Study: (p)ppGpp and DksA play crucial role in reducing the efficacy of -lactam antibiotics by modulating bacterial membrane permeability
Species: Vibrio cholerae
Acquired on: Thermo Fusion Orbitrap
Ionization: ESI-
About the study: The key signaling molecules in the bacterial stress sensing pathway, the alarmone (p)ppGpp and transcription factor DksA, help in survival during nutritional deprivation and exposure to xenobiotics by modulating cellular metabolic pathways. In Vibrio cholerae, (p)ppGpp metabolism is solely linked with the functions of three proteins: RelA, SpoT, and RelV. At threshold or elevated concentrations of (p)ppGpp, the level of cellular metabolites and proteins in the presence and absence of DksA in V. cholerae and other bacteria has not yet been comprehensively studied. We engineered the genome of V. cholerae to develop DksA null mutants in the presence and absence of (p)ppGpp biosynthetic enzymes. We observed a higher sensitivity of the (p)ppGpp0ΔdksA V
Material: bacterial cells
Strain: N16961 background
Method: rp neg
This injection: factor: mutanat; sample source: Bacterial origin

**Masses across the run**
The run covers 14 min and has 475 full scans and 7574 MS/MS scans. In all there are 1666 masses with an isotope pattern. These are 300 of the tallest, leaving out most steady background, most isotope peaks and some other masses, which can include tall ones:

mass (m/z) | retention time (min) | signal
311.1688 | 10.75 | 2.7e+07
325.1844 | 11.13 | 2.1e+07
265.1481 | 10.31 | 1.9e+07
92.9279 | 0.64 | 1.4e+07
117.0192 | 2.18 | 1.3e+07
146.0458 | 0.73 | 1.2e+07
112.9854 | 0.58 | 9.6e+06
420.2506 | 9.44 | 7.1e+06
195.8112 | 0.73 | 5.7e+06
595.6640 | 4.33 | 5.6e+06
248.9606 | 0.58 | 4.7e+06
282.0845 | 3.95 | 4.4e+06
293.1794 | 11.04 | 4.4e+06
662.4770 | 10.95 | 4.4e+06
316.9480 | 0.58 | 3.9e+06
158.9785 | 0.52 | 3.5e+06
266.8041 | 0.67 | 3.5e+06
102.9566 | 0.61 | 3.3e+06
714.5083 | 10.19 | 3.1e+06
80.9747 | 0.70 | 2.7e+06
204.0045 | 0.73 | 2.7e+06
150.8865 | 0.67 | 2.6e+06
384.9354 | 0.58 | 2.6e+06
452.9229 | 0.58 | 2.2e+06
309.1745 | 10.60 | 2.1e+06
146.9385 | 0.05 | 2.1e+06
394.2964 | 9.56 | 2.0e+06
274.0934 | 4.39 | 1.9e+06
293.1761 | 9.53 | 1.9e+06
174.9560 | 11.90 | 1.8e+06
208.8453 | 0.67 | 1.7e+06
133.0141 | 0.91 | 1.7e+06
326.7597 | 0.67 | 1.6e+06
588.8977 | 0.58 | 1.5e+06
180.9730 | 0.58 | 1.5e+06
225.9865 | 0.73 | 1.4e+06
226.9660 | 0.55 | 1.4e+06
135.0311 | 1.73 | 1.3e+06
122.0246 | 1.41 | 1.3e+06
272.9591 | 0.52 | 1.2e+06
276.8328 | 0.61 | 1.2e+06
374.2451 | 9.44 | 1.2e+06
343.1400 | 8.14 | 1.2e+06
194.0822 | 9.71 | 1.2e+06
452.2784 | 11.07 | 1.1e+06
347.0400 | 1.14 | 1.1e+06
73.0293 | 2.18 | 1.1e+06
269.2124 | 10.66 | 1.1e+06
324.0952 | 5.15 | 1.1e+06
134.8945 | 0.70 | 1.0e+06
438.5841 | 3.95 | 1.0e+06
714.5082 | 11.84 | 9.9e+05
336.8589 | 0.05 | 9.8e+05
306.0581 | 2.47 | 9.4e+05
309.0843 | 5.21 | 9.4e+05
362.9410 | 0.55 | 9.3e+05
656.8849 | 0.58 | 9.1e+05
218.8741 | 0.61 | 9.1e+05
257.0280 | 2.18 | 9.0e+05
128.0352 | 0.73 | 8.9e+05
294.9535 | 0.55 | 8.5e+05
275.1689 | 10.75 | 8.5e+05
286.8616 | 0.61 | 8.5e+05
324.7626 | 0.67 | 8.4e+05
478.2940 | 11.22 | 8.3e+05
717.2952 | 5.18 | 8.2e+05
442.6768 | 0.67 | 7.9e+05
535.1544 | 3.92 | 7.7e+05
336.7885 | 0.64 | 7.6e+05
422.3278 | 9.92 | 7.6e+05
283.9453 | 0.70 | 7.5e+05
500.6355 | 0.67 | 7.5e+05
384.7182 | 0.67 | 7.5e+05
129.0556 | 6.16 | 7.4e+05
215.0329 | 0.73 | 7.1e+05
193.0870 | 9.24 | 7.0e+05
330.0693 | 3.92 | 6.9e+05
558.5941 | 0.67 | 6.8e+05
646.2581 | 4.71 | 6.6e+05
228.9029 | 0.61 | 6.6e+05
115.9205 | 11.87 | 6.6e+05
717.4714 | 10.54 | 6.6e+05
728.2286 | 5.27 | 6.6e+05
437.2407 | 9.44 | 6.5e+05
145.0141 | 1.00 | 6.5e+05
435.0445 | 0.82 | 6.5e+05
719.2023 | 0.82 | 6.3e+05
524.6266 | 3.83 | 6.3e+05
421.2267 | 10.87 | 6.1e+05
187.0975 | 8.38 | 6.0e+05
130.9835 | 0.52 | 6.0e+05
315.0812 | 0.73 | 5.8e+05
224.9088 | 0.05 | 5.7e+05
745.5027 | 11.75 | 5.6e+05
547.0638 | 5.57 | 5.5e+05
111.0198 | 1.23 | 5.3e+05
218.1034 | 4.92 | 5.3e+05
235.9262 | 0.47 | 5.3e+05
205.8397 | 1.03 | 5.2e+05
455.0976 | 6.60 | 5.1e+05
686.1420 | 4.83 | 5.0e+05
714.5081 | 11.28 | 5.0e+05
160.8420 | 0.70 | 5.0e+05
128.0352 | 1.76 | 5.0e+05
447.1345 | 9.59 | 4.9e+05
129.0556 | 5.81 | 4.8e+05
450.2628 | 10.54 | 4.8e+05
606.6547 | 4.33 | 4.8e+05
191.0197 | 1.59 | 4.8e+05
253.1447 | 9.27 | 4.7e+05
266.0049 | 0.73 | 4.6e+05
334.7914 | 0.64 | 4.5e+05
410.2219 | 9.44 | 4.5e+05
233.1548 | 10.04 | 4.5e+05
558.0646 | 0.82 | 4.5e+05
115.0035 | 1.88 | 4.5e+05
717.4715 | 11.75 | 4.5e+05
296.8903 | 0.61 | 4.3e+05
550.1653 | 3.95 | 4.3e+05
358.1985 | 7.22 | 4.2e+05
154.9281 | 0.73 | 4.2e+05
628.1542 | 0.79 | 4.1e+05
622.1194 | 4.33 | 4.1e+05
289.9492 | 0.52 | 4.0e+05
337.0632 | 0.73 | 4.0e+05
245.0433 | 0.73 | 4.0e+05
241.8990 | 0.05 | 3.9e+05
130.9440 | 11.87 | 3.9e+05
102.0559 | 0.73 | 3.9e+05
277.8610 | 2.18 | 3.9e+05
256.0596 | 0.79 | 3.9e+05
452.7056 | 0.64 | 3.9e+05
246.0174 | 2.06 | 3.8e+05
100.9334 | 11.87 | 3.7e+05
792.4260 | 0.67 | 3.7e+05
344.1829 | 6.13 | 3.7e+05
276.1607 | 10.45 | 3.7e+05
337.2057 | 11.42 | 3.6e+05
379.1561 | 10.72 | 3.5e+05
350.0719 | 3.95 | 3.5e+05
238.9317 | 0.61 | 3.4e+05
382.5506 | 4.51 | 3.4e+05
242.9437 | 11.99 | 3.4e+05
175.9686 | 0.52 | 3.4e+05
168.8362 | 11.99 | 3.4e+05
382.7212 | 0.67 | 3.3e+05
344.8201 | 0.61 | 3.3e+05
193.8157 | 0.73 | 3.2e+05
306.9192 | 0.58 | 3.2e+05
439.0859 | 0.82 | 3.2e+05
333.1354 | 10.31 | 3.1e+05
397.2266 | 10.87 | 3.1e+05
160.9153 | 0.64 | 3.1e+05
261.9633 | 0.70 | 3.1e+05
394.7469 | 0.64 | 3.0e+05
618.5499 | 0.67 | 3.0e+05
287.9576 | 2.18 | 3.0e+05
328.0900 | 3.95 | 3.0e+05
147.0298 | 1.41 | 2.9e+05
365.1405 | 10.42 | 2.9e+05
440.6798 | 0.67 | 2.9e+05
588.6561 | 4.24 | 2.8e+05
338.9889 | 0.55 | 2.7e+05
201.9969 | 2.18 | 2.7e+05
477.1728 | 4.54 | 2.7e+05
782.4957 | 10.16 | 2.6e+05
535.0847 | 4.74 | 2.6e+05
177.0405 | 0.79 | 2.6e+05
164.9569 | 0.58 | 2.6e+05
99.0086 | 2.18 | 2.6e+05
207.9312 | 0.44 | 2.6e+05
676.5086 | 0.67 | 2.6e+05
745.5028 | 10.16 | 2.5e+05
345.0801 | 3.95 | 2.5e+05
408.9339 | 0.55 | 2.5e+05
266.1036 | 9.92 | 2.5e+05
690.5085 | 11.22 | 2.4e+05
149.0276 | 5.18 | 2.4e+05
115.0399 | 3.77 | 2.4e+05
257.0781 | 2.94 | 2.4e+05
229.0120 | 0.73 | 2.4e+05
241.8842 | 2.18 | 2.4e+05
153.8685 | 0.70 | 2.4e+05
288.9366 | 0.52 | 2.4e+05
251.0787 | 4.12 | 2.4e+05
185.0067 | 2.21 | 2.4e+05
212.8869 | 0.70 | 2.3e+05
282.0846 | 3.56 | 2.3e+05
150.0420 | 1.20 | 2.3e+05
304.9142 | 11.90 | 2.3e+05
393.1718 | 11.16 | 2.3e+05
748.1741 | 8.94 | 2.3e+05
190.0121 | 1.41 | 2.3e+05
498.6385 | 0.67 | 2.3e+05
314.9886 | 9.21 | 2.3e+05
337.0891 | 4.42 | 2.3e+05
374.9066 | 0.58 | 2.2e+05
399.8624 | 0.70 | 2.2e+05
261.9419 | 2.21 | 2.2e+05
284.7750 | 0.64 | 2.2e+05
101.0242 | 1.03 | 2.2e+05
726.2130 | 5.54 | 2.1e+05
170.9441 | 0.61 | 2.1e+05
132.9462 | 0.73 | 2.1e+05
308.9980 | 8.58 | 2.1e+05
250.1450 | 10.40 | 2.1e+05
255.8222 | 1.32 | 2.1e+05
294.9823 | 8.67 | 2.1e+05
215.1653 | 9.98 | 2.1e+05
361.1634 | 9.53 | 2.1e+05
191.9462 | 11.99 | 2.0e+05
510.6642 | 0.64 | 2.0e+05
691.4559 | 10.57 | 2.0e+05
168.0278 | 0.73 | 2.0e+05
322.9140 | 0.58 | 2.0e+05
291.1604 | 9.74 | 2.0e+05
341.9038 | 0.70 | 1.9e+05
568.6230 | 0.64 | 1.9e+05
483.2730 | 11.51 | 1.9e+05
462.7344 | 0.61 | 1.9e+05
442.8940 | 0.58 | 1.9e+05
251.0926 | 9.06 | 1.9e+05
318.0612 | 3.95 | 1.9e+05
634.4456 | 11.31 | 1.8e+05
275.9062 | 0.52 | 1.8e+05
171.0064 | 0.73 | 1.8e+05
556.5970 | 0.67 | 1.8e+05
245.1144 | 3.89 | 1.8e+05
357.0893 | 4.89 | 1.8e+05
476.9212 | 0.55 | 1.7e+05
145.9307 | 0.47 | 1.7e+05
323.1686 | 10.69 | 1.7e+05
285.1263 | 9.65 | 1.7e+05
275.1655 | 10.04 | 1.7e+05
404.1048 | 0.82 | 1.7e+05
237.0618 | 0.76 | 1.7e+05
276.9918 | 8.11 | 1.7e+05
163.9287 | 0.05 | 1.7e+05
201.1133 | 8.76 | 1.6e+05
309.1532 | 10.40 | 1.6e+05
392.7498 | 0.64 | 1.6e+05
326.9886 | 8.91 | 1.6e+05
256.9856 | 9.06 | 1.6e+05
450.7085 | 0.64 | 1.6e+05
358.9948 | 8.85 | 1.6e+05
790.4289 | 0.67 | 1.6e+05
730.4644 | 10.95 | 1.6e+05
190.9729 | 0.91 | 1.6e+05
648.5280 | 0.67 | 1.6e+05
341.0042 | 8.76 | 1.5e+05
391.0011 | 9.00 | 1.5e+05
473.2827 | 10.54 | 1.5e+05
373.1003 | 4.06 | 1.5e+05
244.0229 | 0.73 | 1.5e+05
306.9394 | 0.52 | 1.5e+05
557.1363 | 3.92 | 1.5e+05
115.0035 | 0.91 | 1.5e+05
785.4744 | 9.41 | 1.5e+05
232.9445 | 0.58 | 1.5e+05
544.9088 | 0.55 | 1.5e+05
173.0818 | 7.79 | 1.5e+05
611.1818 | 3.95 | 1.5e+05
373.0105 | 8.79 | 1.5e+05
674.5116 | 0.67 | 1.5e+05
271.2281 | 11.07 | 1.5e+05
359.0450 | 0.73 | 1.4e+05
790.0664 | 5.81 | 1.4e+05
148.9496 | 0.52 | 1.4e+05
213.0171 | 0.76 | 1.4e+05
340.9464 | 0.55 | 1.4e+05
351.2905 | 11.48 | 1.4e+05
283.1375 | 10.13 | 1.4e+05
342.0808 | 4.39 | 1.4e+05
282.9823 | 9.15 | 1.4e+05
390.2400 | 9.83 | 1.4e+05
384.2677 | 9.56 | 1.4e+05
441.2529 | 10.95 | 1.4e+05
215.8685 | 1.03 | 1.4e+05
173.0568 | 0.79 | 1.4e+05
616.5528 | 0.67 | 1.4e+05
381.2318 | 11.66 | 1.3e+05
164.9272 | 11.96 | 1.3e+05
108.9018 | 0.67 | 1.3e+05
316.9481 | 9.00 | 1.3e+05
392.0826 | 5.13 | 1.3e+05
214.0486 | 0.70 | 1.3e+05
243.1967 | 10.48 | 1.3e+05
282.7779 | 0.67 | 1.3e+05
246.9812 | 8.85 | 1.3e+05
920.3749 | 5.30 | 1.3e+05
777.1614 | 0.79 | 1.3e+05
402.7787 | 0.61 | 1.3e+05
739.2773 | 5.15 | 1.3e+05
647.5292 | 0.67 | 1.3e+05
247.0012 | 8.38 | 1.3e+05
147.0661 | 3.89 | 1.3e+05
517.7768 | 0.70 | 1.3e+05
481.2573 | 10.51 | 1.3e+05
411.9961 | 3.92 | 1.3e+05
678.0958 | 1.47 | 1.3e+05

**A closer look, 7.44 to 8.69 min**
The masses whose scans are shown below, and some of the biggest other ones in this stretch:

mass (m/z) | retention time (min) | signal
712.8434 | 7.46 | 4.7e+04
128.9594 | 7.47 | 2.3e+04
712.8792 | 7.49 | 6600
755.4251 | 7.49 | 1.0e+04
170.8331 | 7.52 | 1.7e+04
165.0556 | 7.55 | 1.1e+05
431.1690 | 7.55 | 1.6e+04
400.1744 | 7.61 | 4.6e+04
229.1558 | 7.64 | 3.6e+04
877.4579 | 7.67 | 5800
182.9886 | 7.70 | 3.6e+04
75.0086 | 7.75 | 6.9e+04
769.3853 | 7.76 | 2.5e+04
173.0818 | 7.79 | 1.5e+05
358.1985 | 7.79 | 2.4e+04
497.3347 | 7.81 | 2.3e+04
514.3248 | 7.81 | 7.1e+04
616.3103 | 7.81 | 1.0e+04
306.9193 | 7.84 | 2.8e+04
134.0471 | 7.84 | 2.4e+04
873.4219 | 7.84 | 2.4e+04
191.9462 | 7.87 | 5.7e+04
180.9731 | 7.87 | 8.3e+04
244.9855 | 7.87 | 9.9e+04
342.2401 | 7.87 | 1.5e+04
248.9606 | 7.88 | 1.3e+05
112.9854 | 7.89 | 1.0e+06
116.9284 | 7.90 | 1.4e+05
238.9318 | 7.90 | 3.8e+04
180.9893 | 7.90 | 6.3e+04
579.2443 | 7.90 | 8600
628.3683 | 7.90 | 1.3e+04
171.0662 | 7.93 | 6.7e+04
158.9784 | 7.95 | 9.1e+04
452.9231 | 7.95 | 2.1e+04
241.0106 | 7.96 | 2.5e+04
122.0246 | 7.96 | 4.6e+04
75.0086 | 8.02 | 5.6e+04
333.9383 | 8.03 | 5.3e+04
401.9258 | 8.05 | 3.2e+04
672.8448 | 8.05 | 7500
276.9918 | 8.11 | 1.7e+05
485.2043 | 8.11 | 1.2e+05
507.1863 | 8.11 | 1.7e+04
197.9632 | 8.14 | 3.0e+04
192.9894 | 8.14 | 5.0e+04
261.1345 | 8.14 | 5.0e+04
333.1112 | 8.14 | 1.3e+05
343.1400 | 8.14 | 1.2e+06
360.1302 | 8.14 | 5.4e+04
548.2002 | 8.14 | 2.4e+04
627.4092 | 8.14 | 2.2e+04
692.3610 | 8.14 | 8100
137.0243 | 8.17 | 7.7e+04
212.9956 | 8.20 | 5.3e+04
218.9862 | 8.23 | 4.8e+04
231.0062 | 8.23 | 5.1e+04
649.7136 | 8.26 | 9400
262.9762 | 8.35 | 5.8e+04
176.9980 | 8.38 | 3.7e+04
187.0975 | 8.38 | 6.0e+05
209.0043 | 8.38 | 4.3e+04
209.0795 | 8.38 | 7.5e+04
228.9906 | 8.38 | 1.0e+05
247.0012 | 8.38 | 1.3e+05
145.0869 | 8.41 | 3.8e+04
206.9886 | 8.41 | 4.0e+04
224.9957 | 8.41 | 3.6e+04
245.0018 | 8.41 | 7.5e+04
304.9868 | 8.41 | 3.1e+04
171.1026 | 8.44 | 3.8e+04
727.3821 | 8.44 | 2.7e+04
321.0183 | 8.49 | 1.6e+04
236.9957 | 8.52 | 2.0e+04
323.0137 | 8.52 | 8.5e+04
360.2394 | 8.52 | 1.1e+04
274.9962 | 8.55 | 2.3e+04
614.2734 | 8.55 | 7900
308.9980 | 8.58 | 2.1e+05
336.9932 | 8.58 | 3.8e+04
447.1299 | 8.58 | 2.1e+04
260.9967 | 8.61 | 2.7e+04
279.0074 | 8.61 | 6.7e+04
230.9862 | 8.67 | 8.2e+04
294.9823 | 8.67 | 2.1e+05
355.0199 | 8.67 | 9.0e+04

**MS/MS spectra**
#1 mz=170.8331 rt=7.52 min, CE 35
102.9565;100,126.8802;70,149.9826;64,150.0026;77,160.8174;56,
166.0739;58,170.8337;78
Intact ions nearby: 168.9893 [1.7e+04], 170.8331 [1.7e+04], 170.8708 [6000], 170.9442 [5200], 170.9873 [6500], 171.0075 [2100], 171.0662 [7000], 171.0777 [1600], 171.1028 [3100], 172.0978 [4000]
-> Reads as inorganic or metal-containing ion. (p = 0.65) The spectrum may be mixed.

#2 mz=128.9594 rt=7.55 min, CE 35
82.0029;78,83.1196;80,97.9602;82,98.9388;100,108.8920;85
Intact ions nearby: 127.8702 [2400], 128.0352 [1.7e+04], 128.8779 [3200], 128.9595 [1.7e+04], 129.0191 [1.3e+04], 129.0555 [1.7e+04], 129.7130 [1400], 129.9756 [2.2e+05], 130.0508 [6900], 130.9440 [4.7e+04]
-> Reads as inorganic or metal-containing ion. (p = 0.65) The spectrum may be mixed.

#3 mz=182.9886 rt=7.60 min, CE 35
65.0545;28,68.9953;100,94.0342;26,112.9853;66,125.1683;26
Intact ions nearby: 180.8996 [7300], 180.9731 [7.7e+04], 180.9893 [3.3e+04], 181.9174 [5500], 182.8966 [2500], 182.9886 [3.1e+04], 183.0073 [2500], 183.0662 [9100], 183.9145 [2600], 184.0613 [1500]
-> The ion is C3HF6O2-. (p = 0.92).
Fragment ions: 68.9953 CF3- loss of C2HF3O2 | 112.9853 C2F3O2- loss of CHF3

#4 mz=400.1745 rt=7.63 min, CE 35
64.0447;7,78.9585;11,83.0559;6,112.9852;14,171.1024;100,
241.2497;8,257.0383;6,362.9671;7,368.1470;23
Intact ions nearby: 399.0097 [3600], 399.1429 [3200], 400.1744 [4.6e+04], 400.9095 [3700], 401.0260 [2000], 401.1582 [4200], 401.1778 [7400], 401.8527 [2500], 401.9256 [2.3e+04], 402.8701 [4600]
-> C15H31NO9P-; most likely C15H32NO9P as [M-H]-. No structure assigned. (p = 0.84).
Fragment ions: 78.9585 O3P- | 171.1024 C9H15O3- | 368.1470 C14H27NO8P- loss of CH4O

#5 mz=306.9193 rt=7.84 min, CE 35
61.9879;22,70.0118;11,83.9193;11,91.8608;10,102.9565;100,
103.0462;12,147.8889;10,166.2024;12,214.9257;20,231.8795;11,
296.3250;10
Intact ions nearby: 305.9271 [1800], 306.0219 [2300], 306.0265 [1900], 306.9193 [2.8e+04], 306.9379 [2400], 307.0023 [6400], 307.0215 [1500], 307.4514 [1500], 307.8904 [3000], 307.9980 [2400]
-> Reads as inorganic or metal-containing ion. (p = 0.80)

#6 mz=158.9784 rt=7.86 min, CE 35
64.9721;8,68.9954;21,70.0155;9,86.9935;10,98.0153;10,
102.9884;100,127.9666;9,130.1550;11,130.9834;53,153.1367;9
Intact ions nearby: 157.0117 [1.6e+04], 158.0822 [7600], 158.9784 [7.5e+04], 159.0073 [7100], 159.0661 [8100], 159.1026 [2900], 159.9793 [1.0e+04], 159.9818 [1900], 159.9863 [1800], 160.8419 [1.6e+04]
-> Probably not a sample metabolite as such: magnesium adduct ion, MgC3H3O6-. A better scan would help confirm this. (p = 0.84)

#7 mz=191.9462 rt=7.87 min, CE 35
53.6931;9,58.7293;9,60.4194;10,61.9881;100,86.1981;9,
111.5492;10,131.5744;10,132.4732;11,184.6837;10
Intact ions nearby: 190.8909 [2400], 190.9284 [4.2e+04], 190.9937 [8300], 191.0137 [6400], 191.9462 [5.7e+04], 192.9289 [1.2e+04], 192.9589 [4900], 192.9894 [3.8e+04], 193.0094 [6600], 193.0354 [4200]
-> Reads as inorganic or metal-containing ion. A better scan would help confirm this. (p = 0.76)

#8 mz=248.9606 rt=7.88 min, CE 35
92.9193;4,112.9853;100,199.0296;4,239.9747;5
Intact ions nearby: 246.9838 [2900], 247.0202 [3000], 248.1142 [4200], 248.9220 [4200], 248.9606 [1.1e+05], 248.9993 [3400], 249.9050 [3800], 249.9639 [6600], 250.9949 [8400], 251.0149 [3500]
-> Reads as inorganic or metal-containing ion. (p = 0.65)

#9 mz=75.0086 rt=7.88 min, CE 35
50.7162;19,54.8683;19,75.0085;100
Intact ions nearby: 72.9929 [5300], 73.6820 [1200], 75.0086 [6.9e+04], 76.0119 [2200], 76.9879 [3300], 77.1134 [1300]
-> Best ion formula, uncertain: C2H3O3-. May be an in-source fragment.

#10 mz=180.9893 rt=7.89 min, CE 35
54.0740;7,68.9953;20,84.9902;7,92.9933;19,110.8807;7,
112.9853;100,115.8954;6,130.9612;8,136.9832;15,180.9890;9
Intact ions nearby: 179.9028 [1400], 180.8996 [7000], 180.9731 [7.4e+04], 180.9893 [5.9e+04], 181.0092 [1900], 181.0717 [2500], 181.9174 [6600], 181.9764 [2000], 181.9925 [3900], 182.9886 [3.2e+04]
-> Reads as inorganic or metal-containing ion. (p = 0.80) The spectrum may be mixed.

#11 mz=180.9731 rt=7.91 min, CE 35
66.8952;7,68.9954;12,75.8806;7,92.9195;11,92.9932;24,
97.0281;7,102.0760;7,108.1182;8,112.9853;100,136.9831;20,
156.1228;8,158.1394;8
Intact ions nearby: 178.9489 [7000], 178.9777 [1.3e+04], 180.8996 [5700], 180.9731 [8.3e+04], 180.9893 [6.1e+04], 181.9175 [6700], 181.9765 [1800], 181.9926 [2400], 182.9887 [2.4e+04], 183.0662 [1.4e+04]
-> Likely Trifluoroacetic acid, O=C(O)C(F)(F)F (C2HF3O2, [M-H+HCOONa]-). This ion alone may not settle the call. (p = 0.74).
Fragment ions: 68.9954 CF3- loss of C2HNaO4 | 112.9853 C2F3O2- loss of CHNaO2 | 136.9831 C2HF3NaO2- loss of CO2

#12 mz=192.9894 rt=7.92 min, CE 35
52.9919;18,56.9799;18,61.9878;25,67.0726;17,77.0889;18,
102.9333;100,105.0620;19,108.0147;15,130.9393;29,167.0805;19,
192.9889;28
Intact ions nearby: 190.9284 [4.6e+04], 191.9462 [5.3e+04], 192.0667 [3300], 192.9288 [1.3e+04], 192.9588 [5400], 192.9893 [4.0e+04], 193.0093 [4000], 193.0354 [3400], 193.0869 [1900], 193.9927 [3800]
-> Reads as inorganic or metal-containing ion. A better scan would help confirm this. (p = 0.78)

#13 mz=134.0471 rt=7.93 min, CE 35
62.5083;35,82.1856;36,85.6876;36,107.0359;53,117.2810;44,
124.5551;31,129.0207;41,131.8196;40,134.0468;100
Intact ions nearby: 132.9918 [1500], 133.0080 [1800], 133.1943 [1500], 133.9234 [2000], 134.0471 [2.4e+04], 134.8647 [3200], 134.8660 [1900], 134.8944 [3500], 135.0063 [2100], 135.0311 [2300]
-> Best ion formula, uncertain: C5H4N5-. A better scan would help confirm this. Much of the strong signal is not assigned to this ion.

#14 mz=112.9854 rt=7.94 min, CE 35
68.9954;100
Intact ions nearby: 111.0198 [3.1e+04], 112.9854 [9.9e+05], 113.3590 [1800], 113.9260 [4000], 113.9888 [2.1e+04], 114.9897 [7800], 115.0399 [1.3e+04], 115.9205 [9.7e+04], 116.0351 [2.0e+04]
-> The ion is C2F3O2-. (p = 0.97). Likely class: Carboxylic acids and derivatives. May be an in-source fragment.
Fragment ions: 68.9954 CF3- loss of CO2

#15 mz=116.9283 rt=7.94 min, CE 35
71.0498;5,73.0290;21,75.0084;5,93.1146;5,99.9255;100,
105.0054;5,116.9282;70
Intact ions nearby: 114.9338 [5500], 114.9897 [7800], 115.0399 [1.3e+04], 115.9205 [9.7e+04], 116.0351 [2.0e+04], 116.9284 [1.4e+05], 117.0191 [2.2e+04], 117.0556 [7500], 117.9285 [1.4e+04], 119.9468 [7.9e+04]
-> Reads as inorganic or metal-containing ion. A better scan would help confirm this. (p = 0.78)

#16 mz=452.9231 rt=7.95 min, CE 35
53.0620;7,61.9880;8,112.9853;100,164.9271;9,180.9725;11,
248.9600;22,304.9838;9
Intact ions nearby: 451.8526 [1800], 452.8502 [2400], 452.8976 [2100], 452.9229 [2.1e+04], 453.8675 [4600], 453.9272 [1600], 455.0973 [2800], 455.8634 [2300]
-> Probably not a sample metabolite as such: salt cluster ion, C7H7O14Na6-. (p = 0.96)

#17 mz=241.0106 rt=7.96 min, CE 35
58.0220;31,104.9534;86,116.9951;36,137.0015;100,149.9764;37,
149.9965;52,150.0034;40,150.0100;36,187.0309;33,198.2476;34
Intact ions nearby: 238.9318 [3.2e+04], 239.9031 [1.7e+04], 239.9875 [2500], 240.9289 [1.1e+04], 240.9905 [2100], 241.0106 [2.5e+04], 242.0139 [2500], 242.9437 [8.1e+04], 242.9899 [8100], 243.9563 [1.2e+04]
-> The ion is C6H4F7O2-. A better scan would help confirm this. Much of the strong signal is not assigned to this ion.

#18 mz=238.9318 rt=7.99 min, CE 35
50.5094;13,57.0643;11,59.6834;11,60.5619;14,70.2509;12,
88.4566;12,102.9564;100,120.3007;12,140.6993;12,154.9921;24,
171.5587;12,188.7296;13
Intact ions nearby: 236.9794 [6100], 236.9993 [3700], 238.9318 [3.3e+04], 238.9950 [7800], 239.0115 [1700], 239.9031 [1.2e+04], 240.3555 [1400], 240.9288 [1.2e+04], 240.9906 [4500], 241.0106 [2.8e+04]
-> Probably not a sample metabolite as such: salt cluster ion, C3H3O6ClNa3-. A better scan would help confirm this. (p = 0.93)

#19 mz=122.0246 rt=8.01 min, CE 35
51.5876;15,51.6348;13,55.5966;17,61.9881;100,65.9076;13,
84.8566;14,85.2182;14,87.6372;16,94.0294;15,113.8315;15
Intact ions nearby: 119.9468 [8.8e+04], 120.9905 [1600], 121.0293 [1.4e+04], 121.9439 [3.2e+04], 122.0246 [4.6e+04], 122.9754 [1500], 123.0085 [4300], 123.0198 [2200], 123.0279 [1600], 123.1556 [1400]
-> Best ion formula, uncertain: C6H4NO2-. A better scan would help confirm this. Much of the strong signal is not assigned to this ion.

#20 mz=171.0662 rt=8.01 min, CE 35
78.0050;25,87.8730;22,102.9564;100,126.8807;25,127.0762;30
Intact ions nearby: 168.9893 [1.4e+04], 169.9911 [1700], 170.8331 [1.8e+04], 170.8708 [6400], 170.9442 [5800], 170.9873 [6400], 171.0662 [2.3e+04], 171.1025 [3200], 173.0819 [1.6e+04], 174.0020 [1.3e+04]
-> Best ion formula, uncertain: C8H11O4-. Much of the strong signal is not assigned to this ion. The spectrum may be mixed.

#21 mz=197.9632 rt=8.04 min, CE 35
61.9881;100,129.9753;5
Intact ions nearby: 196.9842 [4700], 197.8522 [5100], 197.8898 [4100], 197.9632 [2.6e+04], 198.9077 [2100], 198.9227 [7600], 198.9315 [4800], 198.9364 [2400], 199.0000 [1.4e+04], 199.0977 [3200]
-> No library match. Formula candidates: C4H5ClNO4S-, score 0.33.

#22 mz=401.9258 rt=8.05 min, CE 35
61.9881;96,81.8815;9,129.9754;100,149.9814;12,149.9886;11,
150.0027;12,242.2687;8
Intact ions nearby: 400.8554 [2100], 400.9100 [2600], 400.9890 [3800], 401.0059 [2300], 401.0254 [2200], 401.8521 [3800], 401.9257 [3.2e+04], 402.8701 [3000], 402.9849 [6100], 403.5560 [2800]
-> Probably not a sample metabolite as such: salt cluster ion, C5H5NO13Na5-. (p = 0.97)

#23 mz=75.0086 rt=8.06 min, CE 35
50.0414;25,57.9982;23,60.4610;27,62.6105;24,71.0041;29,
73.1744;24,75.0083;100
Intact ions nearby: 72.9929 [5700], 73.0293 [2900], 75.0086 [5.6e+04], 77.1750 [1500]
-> Best ion formula, uncertain: C2H3O3-. A better scan would help confirm this. Much of the strong signal is not assigned to this ion.

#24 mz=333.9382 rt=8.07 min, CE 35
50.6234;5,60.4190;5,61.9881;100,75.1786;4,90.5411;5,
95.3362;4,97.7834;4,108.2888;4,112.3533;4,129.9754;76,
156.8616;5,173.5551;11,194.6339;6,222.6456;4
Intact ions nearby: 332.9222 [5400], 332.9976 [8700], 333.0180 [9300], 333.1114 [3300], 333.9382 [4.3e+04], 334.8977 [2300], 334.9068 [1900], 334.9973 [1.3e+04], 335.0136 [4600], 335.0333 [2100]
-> Probably not a sample metabolite as such: salt cluster ion, C4NO7F6Na2-. A better scan would help confirm this. (p = 0.94)

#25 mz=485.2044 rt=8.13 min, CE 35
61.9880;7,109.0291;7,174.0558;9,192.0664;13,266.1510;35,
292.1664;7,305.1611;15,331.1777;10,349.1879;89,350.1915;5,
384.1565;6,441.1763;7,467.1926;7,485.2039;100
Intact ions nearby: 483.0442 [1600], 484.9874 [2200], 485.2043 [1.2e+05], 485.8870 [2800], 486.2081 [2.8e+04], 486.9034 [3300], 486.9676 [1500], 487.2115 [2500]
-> C24H29N4O7-; most likely C24H30N4O7 as [M-H]-. No structure assigned. (p = 0.98). Likely class: Benzene and substituted derivatives.
Possible structures for C24H30N4O7 [M-H]- (probability): 22% CC1OC(c2cccc(O)c2O)=NC1C(=O)NCCCNCCCNC(=O)c1cccc(O)c1O (in silico) | 5% CC1OC(c2ccc(O)c(O)c2)=NC1C(=O)NCCCNCCCNC(=O)c1cccc(O)c1O | 73% something else
Fragment ions: 109.0291 C6H5O2- | 174.0558 C10H8NO2- | 192.0664 C10H10NO3- | 266.1510 C13H20N3O3- | 292.1664 C15H22N3O3- loss of C9H7NO4 | 331.1777 C17H23N4O3- loss of C7H6O4 | 349.1879 C17H25N4O4- loss of C7H4O3 | 384.1565 C20H22N3O5- loss of C4H7NO2 | 441.1763 C22H25N4O6- loss of C2H4O | 467.1926 C24H27N4O6- loss of H2O | 485.2039 C24H29N4O7- precursor

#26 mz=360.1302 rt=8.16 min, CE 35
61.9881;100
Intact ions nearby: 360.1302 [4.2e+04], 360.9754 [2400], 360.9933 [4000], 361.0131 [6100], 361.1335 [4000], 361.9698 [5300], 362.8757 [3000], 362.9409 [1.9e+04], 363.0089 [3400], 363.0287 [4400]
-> The ion is C15H22NO9-. A better scan would help confirm this. (p = 0.92)

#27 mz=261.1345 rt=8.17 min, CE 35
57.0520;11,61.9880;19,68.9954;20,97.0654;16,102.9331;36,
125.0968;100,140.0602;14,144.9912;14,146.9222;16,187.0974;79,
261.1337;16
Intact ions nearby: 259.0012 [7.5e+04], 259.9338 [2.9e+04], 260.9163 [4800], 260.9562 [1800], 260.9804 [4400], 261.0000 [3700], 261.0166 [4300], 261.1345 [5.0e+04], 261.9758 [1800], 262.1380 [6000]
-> The ion is C12H21O6-. (p = 1.00). Likely class: Hydroxy acids and derivatives.
Fragment ions: 97.0654 C6H9O- loss of C6H12O5 | 125.0968 C8H13O- loss of C4H8O5 | 187.0974 C9H15O4- loss of C3H6O2 | 261.1337 C12H21O6- precursor

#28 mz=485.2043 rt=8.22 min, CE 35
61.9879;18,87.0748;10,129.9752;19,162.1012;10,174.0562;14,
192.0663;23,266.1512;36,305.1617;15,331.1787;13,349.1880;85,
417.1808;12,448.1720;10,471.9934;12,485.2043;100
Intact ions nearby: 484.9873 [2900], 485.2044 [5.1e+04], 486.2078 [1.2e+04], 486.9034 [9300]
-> The ion is C24H29N4O7-. (p = 0.98). Likely class: Benzene and substituted derivatives.
Fragment ions: 174.0562 C10H8NO2- | 192.0663 C10H10NO3- | 266.1512 C13H20N3O3- | 305.1617 C15H21N4O3- loss of C9H8O4 | 331.1787 C19H25NO4-• | 349.1880 C17H25N4O4- loss of C7H4O3 | 485.2043 C24H29N4O7- precursor

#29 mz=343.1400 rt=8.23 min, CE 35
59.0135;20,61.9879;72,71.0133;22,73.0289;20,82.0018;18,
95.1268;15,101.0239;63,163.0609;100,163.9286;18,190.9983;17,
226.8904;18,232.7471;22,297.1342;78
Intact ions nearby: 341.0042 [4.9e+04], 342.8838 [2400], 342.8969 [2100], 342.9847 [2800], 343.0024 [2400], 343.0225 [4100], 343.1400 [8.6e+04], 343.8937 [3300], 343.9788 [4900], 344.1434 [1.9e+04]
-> The ion is C16H23O8-. (p = 1.00).
Fragment ions: 59.0135 C2H3O2- | 71.0133 C3H3O2- | 73.0289 C3H5O2- | 101.0239 C4H5O3- | 163.0609 C6H11O5- loss of C10H12O3 | 297.1342 C15H21O6- loss of CH2O2

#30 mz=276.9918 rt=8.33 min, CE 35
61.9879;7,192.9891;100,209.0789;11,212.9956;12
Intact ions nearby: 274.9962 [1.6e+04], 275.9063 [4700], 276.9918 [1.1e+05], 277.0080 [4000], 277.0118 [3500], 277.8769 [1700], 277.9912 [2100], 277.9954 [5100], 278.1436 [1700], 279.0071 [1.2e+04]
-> C6H4F6NaO4-; most likely C5H4F6O2 as [M-H+HCOONa]-. No structure assigned. This ion alone may not settle the call. (p = 0.90).
Fragment ions: 192.9891 C5H2F4NaO2- loss of CH2F2O2 | 212.9956 C5H3F5NaO2- loss of CHFO2

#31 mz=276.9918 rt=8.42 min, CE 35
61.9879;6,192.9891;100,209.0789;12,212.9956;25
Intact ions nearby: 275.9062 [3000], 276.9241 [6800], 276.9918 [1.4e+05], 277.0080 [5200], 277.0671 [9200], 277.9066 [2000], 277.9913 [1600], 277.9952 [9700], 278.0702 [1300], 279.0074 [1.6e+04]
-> The ion is C6H4F6NaO4-. This ion alone may not settle the call. (p = 0.96).
Fragment ions: 192.9891 C5H2F4NaO2- loss of CH2F2O2 | 212.9956 C5H3F5NaO2- loss of CHFO2

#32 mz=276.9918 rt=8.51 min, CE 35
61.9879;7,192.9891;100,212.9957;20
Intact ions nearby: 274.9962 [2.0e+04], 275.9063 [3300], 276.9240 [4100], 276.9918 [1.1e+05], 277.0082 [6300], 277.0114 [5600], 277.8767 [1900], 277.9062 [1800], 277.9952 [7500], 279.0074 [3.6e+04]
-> The ion is C6H4F6NaO4-. This ion alone may not settle the call. (p = 0.95).
Fragment ions: 192.9891 C5H2F4NaO2- loss of CH2F2O2 | 212.9957 C5H3F5NaO2- loss of CHFO2

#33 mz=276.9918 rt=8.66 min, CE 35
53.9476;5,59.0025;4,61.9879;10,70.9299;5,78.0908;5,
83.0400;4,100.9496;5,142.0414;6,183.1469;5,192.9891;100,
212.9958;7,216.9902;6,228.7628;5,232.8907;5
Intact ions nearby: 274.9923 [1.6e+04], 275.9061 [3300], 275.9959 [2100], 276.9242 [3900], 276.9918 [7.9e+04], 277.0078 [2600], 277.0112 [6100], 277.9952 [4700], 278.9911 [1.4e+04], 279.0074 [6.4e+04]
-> The ion is C6H4F6NaO4-. This ion alone may not settle the call. (p = 0.93).
Fragment ions: 192.9891 C5H2F4NaO2- loss of CH2F2O2 | 212.9958 C5H3F5NaO2- loss of CHFO2 | 216.9902 C4H3F5NaO3- loss of C2HFO

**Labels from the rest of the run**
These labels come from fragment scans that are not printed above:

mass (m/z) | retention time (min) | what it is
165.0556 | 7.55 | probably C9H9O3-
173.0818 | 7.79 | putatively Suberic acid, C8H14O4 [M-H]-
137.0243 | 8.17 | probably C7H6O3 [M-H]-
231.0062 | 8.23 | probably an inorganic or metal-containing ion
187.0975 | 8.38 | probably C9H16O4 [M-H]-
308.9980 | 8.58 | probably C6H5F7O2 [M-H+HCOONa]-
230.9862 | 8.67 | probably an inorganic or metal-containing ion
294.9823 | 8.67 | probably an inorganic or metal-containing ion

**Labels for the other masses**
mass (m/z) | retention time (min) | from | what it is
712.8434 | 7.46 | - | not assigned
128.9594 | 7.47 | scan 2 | probably an inorganic or metal-containing ion
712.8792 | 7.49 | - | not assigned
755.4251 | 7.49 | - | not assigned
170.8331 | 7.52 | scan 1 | probably an inorganic or metal-containing ion
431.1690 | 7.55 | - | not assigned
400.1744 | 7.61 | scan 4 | probably C15H32NO9P [M-H]-
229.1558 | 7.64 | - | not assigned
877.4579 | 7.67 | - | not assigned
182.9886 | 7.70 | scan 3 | C3HF6O2-
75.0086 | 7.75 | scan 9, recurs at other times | tentatively C2H3O3- (perhaps background, or a peak's tail)
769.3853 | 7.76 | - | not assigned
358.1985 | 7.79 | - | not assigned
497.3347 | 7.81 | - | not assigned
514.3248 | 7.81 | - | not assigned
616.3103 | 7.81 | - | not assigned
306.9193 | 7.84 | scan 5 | probably an inorganic or metal-containing ion
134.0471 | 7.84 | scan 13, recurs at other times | tentatively C5H4N5- (the spectrum may be mixed) (perhaps background, or a peak's tail)
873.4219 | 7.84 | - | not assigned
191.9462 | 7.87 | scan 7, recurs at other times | probably an inorganic or metal-containing ion (perhaps background, or a peak's tail)
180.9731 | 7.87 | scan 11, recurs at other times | likely Trifluoroacetic acid, C2HF3O2 [M-H+HCOONa]-, usually a lab contaminant (perhaps background, or a peak's tail)
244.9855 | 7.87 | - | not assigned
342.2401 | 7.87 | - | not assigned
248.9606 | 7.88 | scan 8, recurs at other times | probably an inorganic or metal-containing ion (perhaps background, or a peak's tail)
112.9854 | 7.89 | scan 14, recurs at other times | C2F3O2- (perhaps background, or a peak's tail)
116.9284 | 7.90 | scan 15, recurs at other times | probably an inorganic or metal-containing ion (perhaps background, or a peak's tail)
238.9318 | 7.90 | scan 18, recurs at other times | probably a salt cluster ion (perhaps background, or a peak's tail)
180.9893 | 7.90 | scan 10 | probably an inorganic or metal-containing ion
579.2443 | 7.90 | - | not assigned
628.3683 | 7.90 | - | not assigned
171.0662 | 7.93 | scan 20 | tentatively C8H11O4- (the spectrum may be mixed)
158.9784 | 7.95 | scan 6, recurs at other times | probably a magnesium adduct ion (perhaps background, or a peak's tail)
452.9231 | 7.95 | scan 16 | probably a salt cluster ion
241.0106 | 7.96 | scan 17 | probably C6H4F7O2- (the spectrum may be mixed)
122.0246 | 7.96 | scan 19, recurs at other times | tentatively C6H4NO2- (the spectrum may be mixed) (perhaps background, or a peak's tail)
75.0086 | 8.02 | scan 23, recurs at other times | tentatively C2H3O3- (the spectrum may be mixed) (perhaps background, or a peak's tail)
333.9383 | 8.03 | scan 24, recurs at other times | probably a salt cluster ion (perhaps background, or a peak's tail)
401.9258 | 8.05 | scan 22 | probably a salt cluster ion
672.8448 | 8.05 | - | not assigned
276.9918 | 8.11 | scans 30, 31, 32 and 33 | probably C5H4F6O2 [M-H+HCOONa]-
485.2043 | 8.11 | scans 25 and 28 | probably C24H30N4O7 [M-H]-
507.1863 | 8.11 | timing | probably [M+Na-2H]- of the molecule that gives 485.2043 (C24H30N4O7)
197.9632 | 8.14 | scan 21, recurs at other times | not assigned (perhaps background, or a peak's tail)
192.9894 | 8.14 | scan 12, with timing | probably an in-source fragment of the molecule that gives 276.9918 (C5H4F6O2)
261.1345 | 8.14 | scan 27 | C12H21O6-
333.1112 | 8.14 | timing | probably [M+Cl]- of the molecule that gives 343.1400 (C15H22O6)
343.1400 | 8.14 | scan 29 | C16H23O8-, which with 333.1112 and 360.1302 fits [M+HCOO]- of C15H22O6
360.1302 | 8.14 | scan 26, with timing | probably [M+NO3]- of the molecule that gives 343.1400 (C15H22O6)
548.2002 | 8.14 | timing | probably [M+NO3]- of the molecule that gives 485.2043 (C24H30N4O7)
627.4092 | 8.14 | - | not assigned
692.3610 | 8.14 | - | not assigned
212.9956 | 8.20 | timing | probably an in-source fragment of the molecule that gives 276.9918 (C5H4F6O2)
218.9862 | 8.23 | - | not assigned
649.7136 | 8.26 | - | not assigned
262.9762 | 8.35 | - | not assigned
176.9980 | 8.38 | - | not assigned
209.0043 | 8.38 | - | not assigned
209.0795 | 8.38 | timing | probably [M+Na-2H]- of the molecule that gives 187.0975 (C9H16O4)
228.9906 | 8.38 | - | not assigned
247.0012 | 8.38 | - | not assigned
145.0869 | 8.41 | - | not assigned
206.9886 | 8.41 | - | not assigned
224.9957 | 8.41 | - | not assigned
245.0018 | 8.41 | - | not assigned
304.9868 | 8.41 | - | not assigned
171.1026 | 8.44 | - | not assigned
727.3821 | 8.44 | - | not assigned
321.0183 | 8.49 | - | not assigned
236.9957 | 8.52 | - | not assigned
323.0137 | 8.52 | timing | probably [M-H+CH3COONa]- of the molecule that gives 308.9980 (C6H5F7O2)
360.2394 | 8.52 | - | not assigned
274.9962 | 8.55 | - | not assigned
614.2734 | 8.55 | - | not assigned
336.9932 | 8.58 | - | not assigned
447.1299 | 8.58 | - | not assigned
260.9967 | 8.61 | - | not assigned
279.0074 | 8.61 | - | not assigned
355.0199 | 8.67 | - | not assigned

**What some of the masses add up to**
- At 8.11 min, 3 masses probably come from one molecule, C5H4F6O2: 276.9918 [M-H+HCOONa]-, 192.9894 fragment and 212.9956 fragment.
- At 8.11 min, 3 masses probably come from one molecule, C24H30N4O7: 485.2043 [M-H]-, 548.2002 [M+NO3]- and 507.1863 [M+Na-2H]-.
- At 8.14 min, 3 masses probably come from one molecule, C15H22O6: 343.1400 [M+HCOO]-, 333.1112 [M+Cl]- and 360.1302 [M+NO3]-.
- At 8.38 min, 2 masses probably come from one molecule, C9H16O4: 187.0975 [M-H]- and 209.0795 [M+Na-2H]-.
- At 8.58 min, 2 masses probably come from one molecule, C6H5F7O2: 308.9980 [M-H+HCOONa]- and 323.0137 [M-H+CH3COONa]-.